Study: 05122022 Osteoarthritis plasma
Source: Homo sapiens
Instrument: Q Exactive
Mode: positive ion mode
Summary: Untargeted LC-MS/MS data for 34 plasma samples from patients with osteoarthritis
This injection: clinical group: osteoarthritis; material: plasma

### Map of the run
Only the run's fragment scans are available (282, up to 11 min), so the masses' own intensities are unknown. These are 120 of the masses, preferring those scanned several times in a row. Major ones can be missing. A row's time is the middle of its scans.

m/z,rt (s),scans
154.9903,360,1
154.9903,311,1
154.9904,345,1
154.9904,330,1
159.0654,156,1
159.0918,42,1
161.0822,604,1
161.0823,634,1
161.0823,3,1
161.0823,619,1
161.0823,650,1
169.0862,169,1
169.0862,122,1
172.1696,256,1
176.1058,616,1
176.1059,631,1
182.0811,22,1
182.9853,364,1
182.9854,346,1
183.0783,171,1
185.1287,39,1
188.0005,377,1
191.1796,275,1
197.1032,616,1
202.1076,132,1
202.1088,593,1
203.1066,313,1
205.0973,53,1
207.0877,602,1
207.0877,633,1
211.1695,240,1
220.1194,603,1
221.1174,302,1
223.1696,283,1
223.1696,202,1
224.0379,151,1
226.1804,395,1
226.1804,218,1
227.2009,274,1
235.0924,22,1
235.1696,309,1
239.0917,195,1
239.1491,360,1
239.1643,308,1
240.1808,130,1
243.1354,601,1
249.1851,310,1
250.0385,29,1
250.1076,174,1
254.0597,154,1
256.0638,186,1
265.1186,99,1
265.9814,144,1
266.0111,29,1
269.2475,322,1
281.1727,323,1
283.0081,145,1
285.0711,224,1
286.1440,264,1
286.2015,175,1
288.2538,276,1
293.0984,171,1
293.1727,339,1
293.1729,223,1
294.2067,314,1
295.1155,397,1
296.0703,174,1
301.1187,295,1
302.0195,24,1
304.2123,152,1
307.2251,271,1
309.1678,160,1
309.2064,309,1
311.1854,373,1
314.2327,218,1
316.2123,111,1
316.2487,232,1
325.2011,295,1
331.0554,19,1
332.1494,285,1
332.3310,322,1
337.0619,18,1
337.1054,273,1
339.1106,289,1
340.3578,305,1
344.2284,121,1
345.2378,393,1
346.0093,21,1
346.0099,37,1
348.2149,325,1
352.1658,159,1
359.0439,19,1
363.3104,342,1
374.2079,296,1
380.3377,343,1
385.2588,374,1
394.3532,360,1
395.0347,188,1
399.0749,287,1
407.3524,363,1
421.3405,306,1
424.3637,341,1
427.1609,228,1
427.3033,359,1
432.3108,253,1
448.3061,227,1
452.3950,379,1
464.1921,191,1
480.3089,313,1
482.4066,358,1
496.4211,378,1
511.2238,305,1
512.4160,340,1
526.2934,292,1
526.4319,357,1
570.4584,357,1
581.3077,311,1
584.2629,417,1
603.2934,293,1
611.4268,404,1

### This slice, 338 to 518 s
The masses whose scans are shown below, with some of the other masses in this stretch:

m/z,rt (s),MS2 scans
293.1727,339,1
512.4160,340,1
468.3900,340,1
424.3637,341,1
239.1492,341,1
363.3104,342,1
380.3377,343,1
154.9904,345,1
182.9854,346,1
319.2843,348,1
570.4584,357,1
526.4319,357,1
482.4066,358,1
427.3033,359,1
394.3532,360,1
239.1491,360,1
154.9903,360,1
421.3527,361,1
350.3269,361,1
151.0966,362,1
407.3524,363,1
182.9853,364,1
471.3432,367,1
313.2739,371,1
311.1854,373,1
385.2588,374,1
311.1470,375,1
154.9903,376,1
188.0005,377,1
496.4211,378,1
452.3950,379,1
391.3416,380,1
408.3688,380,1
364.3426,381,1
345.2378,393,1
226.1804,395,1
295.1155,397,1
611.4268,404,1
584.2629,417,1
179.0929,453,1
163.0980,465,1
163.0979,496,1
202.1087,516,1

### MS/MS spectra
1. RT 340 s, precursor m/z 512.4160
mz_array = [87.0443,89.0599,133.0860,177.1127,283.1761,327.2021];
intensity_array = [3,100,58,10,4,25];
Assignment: Ion C26H58NO8+, likely [M+NH4]+ of C26H54O8; structure open. Likely class: Organooxygen compounds.
Assigned peaks:
89.0599 C4H9O2+
133.0860 C6H13O3+
177.1127 C8H17O4+
327.2021 C14H31O8+ (C12H27N lost)

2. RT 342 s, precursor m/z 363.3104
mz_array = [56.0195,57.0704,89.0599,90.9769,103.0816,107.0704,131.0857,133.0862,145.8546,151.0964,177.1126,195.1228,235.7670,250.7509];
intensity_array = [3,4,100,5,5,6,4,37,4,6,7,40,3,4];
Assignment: Ion C20H43O5+, likely [M+H]+ of C20H42O5; structure open. Likely class: Organooxygen compounds.
Assigned peaks:
107.0704 C4H11O3+
151.0964 C6H15O4+
195.1228 C8H19O5+ (C12H24 lost)

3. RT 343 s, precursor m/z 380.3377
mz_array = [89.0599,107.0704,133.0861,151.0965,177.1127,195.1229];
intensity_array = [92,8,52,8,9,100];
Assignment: Elutes with scan 2, and the two masses fit one molecule, C20H42O5, as [M+H]+ there and [M+NH4]+ here. [M+NH4]+ of C20H42O5; a weak lead is 3,6,9,12-Tetraoxatetracosan-1-ol, CCCCCCCCCCCCOCCOCCOCCOCCO or something close to it. Likely class: Organooxygen compounds.
Assigned peaks:
107.0704 C4H11O3+
151.0965 C6H15O4+
195.1229 C8H19O5+ (C12H27N lost)

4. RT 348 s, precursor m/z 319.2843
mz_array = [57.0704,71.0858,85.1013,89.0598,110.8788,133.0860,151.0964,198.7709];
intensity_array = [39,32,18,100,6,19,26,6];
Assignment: [M+H]+, C18H38O4, CCCCCCCCCCCCOCCOCCOCCO, Triethylene Glycol Monododecyl Ether [level 2] The spectrum does not place double bonds or branches.
Assigned peaks:
57.0704 C4H9+
71.0858 C5H11+
85.1013 C6H13+
151.0964 C6H15O4+ (C12H24 lost)

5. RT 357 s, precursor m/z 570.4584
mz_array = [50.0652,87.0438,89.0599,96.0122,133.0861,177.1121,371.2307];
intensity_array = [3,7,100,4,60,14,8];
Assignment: Ion C29H64NO9+, likely [M+NH4]+ of C29H60O9; structure open. Likely class: Organooxygen compounds.
Assigned peaks:
87.0438 C4H7O2+
89.0599 C4H9O2+
133.0861 C6H13O3+
177.1121 C8H17O4+
Candidates for C29H60O9 [M+NH4]+, with the chance of each:
0.26 CCCCCCCCCCCC(C)OCCOCCOCCOCCOCCOCCOCCOCCO
0.14 CCCCCCCCCCCCCOCCOCCOCCOCCOCCOCCOCCOCCO
0.04 CCCCCCCCCCC(CC)OCCOCCOCCOCCOCCOCCOCCOCCO (in silico)
0.03 CCCCCCC(CCCCCC)OCCOCCOCCOCCOCCOCCOCCOCCO (in silico)
0.53 none of these

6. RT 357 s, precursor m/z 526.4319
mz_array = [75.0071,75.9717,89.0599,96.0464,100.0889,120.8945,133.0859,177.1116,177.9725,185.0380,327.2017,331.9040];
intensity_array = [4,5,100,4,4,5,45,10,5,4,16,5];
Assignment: Ion C27H60NO8+, likely [M+NH4]+ of C27H56O8; structure open. Likely class: Organooxygen compounds.
Assigned peaks:
327.2017 C14H31O8+ (C13H29N lost)
Candidates for C27H56O8 [M+NH4]+, with the chance of each:
0.19 CCCCCCCCCCCCCOCCOCCOCCOCCOCCOCCOCCO
0.10 CCCCCCCCCCCC(C)OCCOCCOCCOCCOCCOCCOCCO (in silico)
0.71 none of these

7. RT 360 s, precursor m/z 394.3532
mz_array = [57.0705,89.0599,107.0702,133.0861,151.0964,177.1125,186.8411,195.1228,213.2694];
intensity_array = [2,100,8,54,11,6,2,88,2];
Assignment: Ion C21H48NO5+, likely [M+NH4]+ of C21H44O5; structure open. Likely class: Organooxygen compounds.
Assigned peaks:
107.0702 C4H11O3+
151.0964 C6H15O4+
195.1228 C8H19O5+ (C13H29N lost)
Candidates for C21H44O5 [M+NH4]+, with the chance of each:
0.13 2-[2-[2-(2-tridecoxyethoxy)ethoxy]ethoxy]ethanol, CCCCCCCCCCCCCOCCOCCOCCOCCO
0.06 2-[2-[2-(2-tridecan-7-yloxyethoxy)ethoxy]ethoxy]ethanol, CCCCCCC(CCCCCC)OCCOCCOCCOCCO
0.04 CCCCCCCCCCCC(C)OCCOCCOCCOCCO (in silico)
0.77 none of these

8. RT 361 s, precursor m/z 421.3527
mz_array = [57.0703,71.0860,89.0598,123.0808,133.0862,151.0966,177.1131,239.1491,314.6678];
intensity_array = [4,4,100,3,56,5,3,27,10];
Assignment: Ion C23H49O6+, likely [M+H]+ of C23H48O6; structure open. Likely class: Organooxygen compounds.
Assigned peaks:
71.0860 C5H11+
151.0966 C6H15O4+
239.1491 C10H23O6+ (C13H26 lost)
Candidates for C23H48O6 [M+H]+, with the chance of each:
0.16 2-[2-[2-[2-(2-tridecoxyethoxy)ethoxy]ethoxy]ethoxy]ethanol, CCCCCCCCCCCCCOCCOCCOCCOCCOCCO
0.08 CCCCCCCCCCCC(C)OCCOCCOCCOCCOCCO (in silico)
0.76 none of these

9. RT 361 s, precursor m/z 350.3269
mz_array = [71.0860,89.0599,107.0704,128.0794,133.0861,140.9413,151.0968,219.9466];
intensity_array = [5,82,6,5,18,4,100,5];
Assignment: Ion C19H44NO4+, likely [M+NH4]+ of C19H40O4; structure open. Likely class: Organooxygen compounds.
Assigned peaks:
71.0860 C5H11+
107.0704 C4H11O3+
151.0968 C6H15O4+ (C13H29N lost)
Candidates for C19H40O4 [M+NH4]+, with the chance of each:
0.50 2-[2-(2-tridecoxyethoxy)ethoxy]ethanol, CCCCCCCCCCCCCOCCOCCOCCO
0.09 2-[2-(2-tridecan-2-yloxyethoxy)ethoxy]ethanol, CCCCCCCCCCCC(C)OCCOCCOCCO
0.41 none of these

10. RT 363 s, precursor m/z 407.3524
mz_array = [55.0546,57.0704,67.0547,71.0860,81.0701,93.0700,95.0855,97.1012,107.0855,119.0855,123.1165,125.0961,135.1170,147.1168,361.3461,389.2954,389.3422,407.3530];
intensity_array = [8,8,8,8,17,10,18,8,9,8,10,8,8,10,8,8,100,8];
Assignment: Ion formula C26H47O3+; adduct and structure open.
Assigned peaks:
55.0546 C4H7+
57.0704 C4H9+
67.0547 C5H7+
71.0860 C5H11+
81.0701 C6H9+
93.0700 C7H9+
95.0855 C7H11+
97.1012 C7H13+
107.0855 C8H11+
119.0855 C9H11+
123.1165 C9H15+
125.0961 C8H13O+
135.1170 C10H15+
147.1168 C11H15+
361.3461 C25H45O+ (CH2O2 lost)
389.3422 C26H45O2+ (H2O lost)
407.3530 precursor

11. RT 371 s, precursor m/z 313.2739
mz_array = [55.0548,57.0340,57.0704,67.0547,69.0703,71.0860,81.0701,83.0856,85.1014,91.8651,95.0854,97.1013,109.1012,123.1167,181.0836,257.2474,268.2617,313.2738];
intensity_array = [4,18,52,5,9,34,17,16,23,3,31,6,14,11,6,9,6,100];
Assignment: Ion formula C19H37O3+; adduct and structure open. Likely class: Glycerolipids.
Assigned peaks:
55.0548 C4H7+
57.0340 C3H5O+
57.0704 C4H9+
67.0547 C5H7+
69.0703 C5H9+
71.0860 C5H11+
81.0701 C6H9+
83.0856 C6H11+
85.1014 C6H13+
95.0854 C7H11+
97.1013 C7H13+
109.1012 C8H13+
123.1167 C9H15+ (C10H22O3 lost)
257.2474 C16H33O2+ (C3H4O lost)
313.2738 precursor

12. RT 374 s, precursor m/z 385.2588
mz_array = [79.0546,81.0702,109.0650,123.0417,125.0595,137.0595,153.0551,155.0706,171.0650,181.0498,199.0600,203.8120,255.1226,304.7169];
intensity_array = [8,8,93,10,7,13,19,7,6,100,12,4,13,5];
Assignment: Ion C21H37O6+, likely [M+H]+ of C21H36O6; structure open.
Assigned peaks:
79.0546 C6H7+
81.0702 C6H9+
109.0650 C7H9O+
125.0595 C7H9O2+
137.0595 C8H9O2+
153.0551 C8H9O3+
155.0706 C8H11O3+
171.0650 C8H11O4+
181.0498 C9H9O4+
199.0600 C9H11O5+ (C12H26O lost)
255.1226 C13H19O5+ (C8H18O lost)
Candidates for C21H36O6 [M+H]+, with the chance of each:
0.22 tributyl cyclohexane-1,2,3-tricarboxylate, CCCCOC(=O)C1CCCC(C(=O)OCCCC)C1C(=O)OCCCC
0.15 tributyl cyclohexane-1,2,4-tricarboxylate, CCCCOC(=O)C1CCC(C(=O)OCCCC)C(C(=O)OCCCC)C1
0.09 tris(2-methylpropyl) cyclohexane-1,2,3-tricarboxylate, CC(C)COC(=O)C1CCCC(C(=O)OCC(C)C)C1C(=O)OCC(C)C
0.06 tributyl cyclohexane-1,3,5-tricarboxylate, CCCCOC(=O)C1CC(C(=O)OCCCC)CC(C(=O)OCCCC)C1
0.06 tris(2-methylpropyl) cyclohexane-1,2,4-tricarboxylate, CC(C)COC(=O)C1CCC(C(=O)OCC(C)C)C(C(=O)OCC(C)C)C1
0.42 none of these

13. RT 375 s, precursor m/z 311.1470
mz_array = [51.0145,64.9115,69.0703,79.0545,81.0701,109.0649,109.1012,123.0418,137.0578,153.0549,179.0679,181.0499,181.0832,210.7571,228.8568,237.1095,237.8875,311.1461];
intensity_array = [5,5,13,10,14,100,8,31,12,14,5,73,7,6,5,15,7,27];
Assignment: Tentative composition C14H24NaO6+. This spectrum alone may not be enough to confirm it.
Assigned peaks:
69.0703 C5H9+
79.0545 C6H7+
81.0701 C6H9+
109.0649 C7H9O+
109.1012 C8H13+
123.0418 C5H8NaO2+ (C9H16O4 lost)
137.0578 C6H10NaO2+ (C8H14O4 lost)
153.0549 C8H9O3+
179.0679 C8H12NaO3+ (C6H12O3 lost)
181.0832 C8H14NaO3+ (C6H10O3 lost)
237.1095 C11H18NaO4+ (C3H6O2 lost)
311.1461 precursor

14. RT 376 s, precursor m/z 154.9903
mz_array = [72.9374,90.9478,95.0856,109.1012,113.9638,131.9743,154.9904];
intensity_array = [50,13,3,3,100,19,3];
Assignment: Reads as inorganic or metal-containing ion.

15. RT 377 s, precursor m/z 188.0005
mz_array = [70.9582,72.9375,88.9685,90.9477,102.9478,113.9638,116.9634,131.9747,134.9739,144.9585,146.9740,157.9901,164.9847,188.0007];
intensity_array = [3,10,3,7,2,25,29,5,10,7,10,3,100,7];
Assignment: Reads as inorganic or metal-containing ion.

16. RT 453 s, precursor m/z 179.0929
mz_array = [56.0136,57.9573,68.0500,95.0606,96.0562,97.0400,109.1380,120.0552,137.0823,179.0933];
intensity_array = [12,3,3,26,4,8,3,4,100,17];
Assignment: Ion formula C8H11N4O+; adduct and structure open.
Assigned peaks:
56.0136 C2H2NO+ (C6H9N3 lost)
95.0606 C5H7N2+ (C3H4N2O lost)
96.0562 C4H6N3+ (C4H5NO lost)
97.0400 C4H5N2O+ (C4H6N2 lost)
137.0823 C6H9N4+ (C2H2O lost)
179.0933 precursor

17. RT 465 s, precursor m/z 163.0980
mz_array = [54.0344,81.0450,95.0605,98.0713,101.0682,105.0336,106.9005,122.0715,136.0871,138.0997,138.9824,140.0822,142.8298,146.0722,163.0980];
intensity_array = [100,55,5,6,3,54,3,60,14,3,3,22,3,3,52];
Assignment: Ion formula C8H11N4+; adduct and structure open.
Assigned peaks:
54.0344 C3H4N+ (C5H7N3 lost)
81.0450 C4H5N2+ (C4H6N2 lost)
95.0605 C5H7N2+ (C3H4N2 lost)
98.0713 C4H8N3+ (C4H3N lost)
122.0715 C6H8N3+ (C2H3N lost)
136.0871 C7H10N3+ (HCN lost)
163.0980 precursor

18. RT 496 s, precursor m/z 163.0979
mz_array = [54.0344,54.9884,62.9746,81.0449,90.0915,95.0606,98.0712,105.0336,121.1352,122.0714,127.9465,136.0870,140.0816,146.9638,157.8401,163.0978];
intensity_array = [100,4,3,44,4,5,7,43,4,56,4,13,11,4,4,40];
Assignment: Ion formula C8H11N4+; adduct and structure open.
Assigned peaks:
54.0344 C3H4N+ (C5H7N3 lost)
81.0449 C4H5N2+ (C4H6N2 lost)
95.0606 C5H7N2+ (C3H4N2 lost)
98.0712 C4H8N3+ (C4H3N lost)
122.0714 C6H8N3+ (C2H3N lost)
136.0870 C7H10N3+ (HCN lost)
163.0978 precursor

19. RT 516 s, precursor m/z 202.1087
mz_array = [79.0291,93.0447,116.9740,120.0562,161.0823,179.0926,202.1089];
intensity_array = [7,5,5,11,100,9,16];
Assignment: Ion formula C10H12N5+; adduct and structure open.
Assigned peaks:
79.0291 C4H3N2+ (C6H9N3 lost)
93.0447 C5H5N2+ (C5H7N3 lost)
120.0562 C6H6N3+ (C4H6N2 lost)
161.0823 C8H9N4+ (C2H3N lost)
202.1089 precursor

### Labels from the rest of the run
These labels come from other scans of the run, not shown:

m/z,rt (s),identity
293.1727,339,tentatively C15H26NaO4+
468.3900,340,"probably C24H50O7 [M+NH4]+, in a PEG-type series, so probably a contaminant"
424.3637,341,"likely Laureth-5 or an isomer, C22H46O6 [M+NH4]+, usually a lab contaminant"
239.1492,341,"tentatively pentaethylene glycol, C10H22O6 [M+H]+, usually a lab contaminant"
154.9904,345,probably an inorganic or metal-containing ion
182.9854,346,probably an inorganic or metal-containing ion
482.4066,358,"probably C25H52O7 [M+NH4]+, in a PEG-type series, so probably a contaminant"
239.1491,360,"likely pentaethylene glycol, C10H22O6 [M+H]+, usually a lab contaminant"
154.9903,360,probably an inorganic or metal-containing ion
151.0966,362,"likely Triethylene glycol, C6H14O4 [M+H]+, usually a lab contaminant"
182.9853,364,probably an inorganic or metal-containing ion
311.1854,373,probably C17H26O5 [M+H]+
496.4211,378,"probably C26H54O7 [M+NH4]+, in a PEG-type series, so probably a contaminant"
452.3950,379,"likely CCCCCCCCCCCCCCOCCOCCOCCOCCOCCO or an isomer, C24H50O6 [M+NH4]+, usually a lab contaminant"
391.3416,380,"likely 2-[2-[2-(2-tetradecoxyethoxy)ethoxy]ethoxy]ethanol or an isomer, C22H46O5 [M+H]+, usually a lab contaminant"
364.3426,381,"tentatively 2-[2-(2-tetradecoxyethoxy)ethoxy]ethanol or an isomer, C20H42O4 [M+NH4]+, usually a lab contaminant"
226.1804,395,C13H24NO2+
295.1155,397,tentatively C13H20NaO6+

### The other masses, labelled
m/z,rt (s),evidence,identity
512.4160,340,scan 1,"probably C26H54O8 [M+NH4]+, in a PEG-type series, so probably a contaminant"
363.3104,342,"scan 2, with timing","probably [M+H]+ of the molecule that gives 380.3377 (tentatively 3,6,9,12-Tetraoxatetracosan-1-ol or an isomer), usually a lab contaminant"
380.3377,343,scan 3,"tentatively 3,6,9,12-Tetraoxatetracosan-1-ol or an isomer, C20H42O5 [M+NH4]+, usually a lab contaminant"
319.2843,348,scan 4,"putatively Triethylene Glycol Monododecyl Ether or an isomer, C18H38O4 [M+H]+, usually a lab contaminant"
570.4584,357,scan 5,"probably C29H60O9 [M+NH4]+, in a PEG-type series, so probably a contaminant"
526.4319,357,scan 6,"probably C27H56O8 [M+NH4]+, in a PEG-type series, so probably a contaminant"
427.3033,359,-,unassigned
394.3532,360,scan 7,"probably C21H44O5 [M+NH4]+, in a PEG-type series, so probably a contaminant"
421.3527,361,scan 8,probably C23H48O6 [M+H]+
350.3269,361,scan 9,"probably C19H40O4 [M+NH4]+, in a PEG-type series, so probably a contaminant"
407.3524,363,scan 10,C26H47O3+
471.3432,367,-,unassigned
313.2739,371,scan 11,C19H37O3+
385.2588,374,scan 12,probably C21H36O6 [M+H]+
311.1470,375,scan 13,tentatively C14H24NaO6+
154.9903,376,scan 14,probably an inorganic or metal-containing ion
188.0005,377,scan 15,probably an inorganic or metal-containing ion
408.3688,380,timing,"probably [M+NH4]+ of the molecule that gives 391.3416 (C22H46O5), usually a lab contaminant"
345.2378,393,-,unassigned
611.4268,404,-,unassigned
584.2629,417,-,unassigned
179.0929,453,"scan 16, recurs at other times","C8H11N4O+ (perhaps background, or a peak's tail)"
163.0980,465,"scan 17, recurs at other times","C8H11N4+ (perhaps background, or a peak's tail)"
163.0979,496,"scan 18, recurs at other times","C8H11N4+ (perhaps background, or a peak's tail)"
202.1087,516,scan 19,C10H12N5+

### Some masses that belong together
- At 343 s, 2 masses probably come from one molecule, tentatively 3,6,9,12-Tetraoxatetracosan-1-ol or an isomer (C20H42O5), usually a lab contaminant: 380.3377 [M+NH4]+ and 363.3104 [M+H]+.
- At 380 s, 2 masses probably come from one molecule, likely 2-[2-[2-(2-tetradecoxyethoxy)ethoxy]ethoxy]ethanol or an isomer (C22H46O5), usually a lab contaminant: 391.3416 [M+H]+ and 408.3688 [M+NH4]+.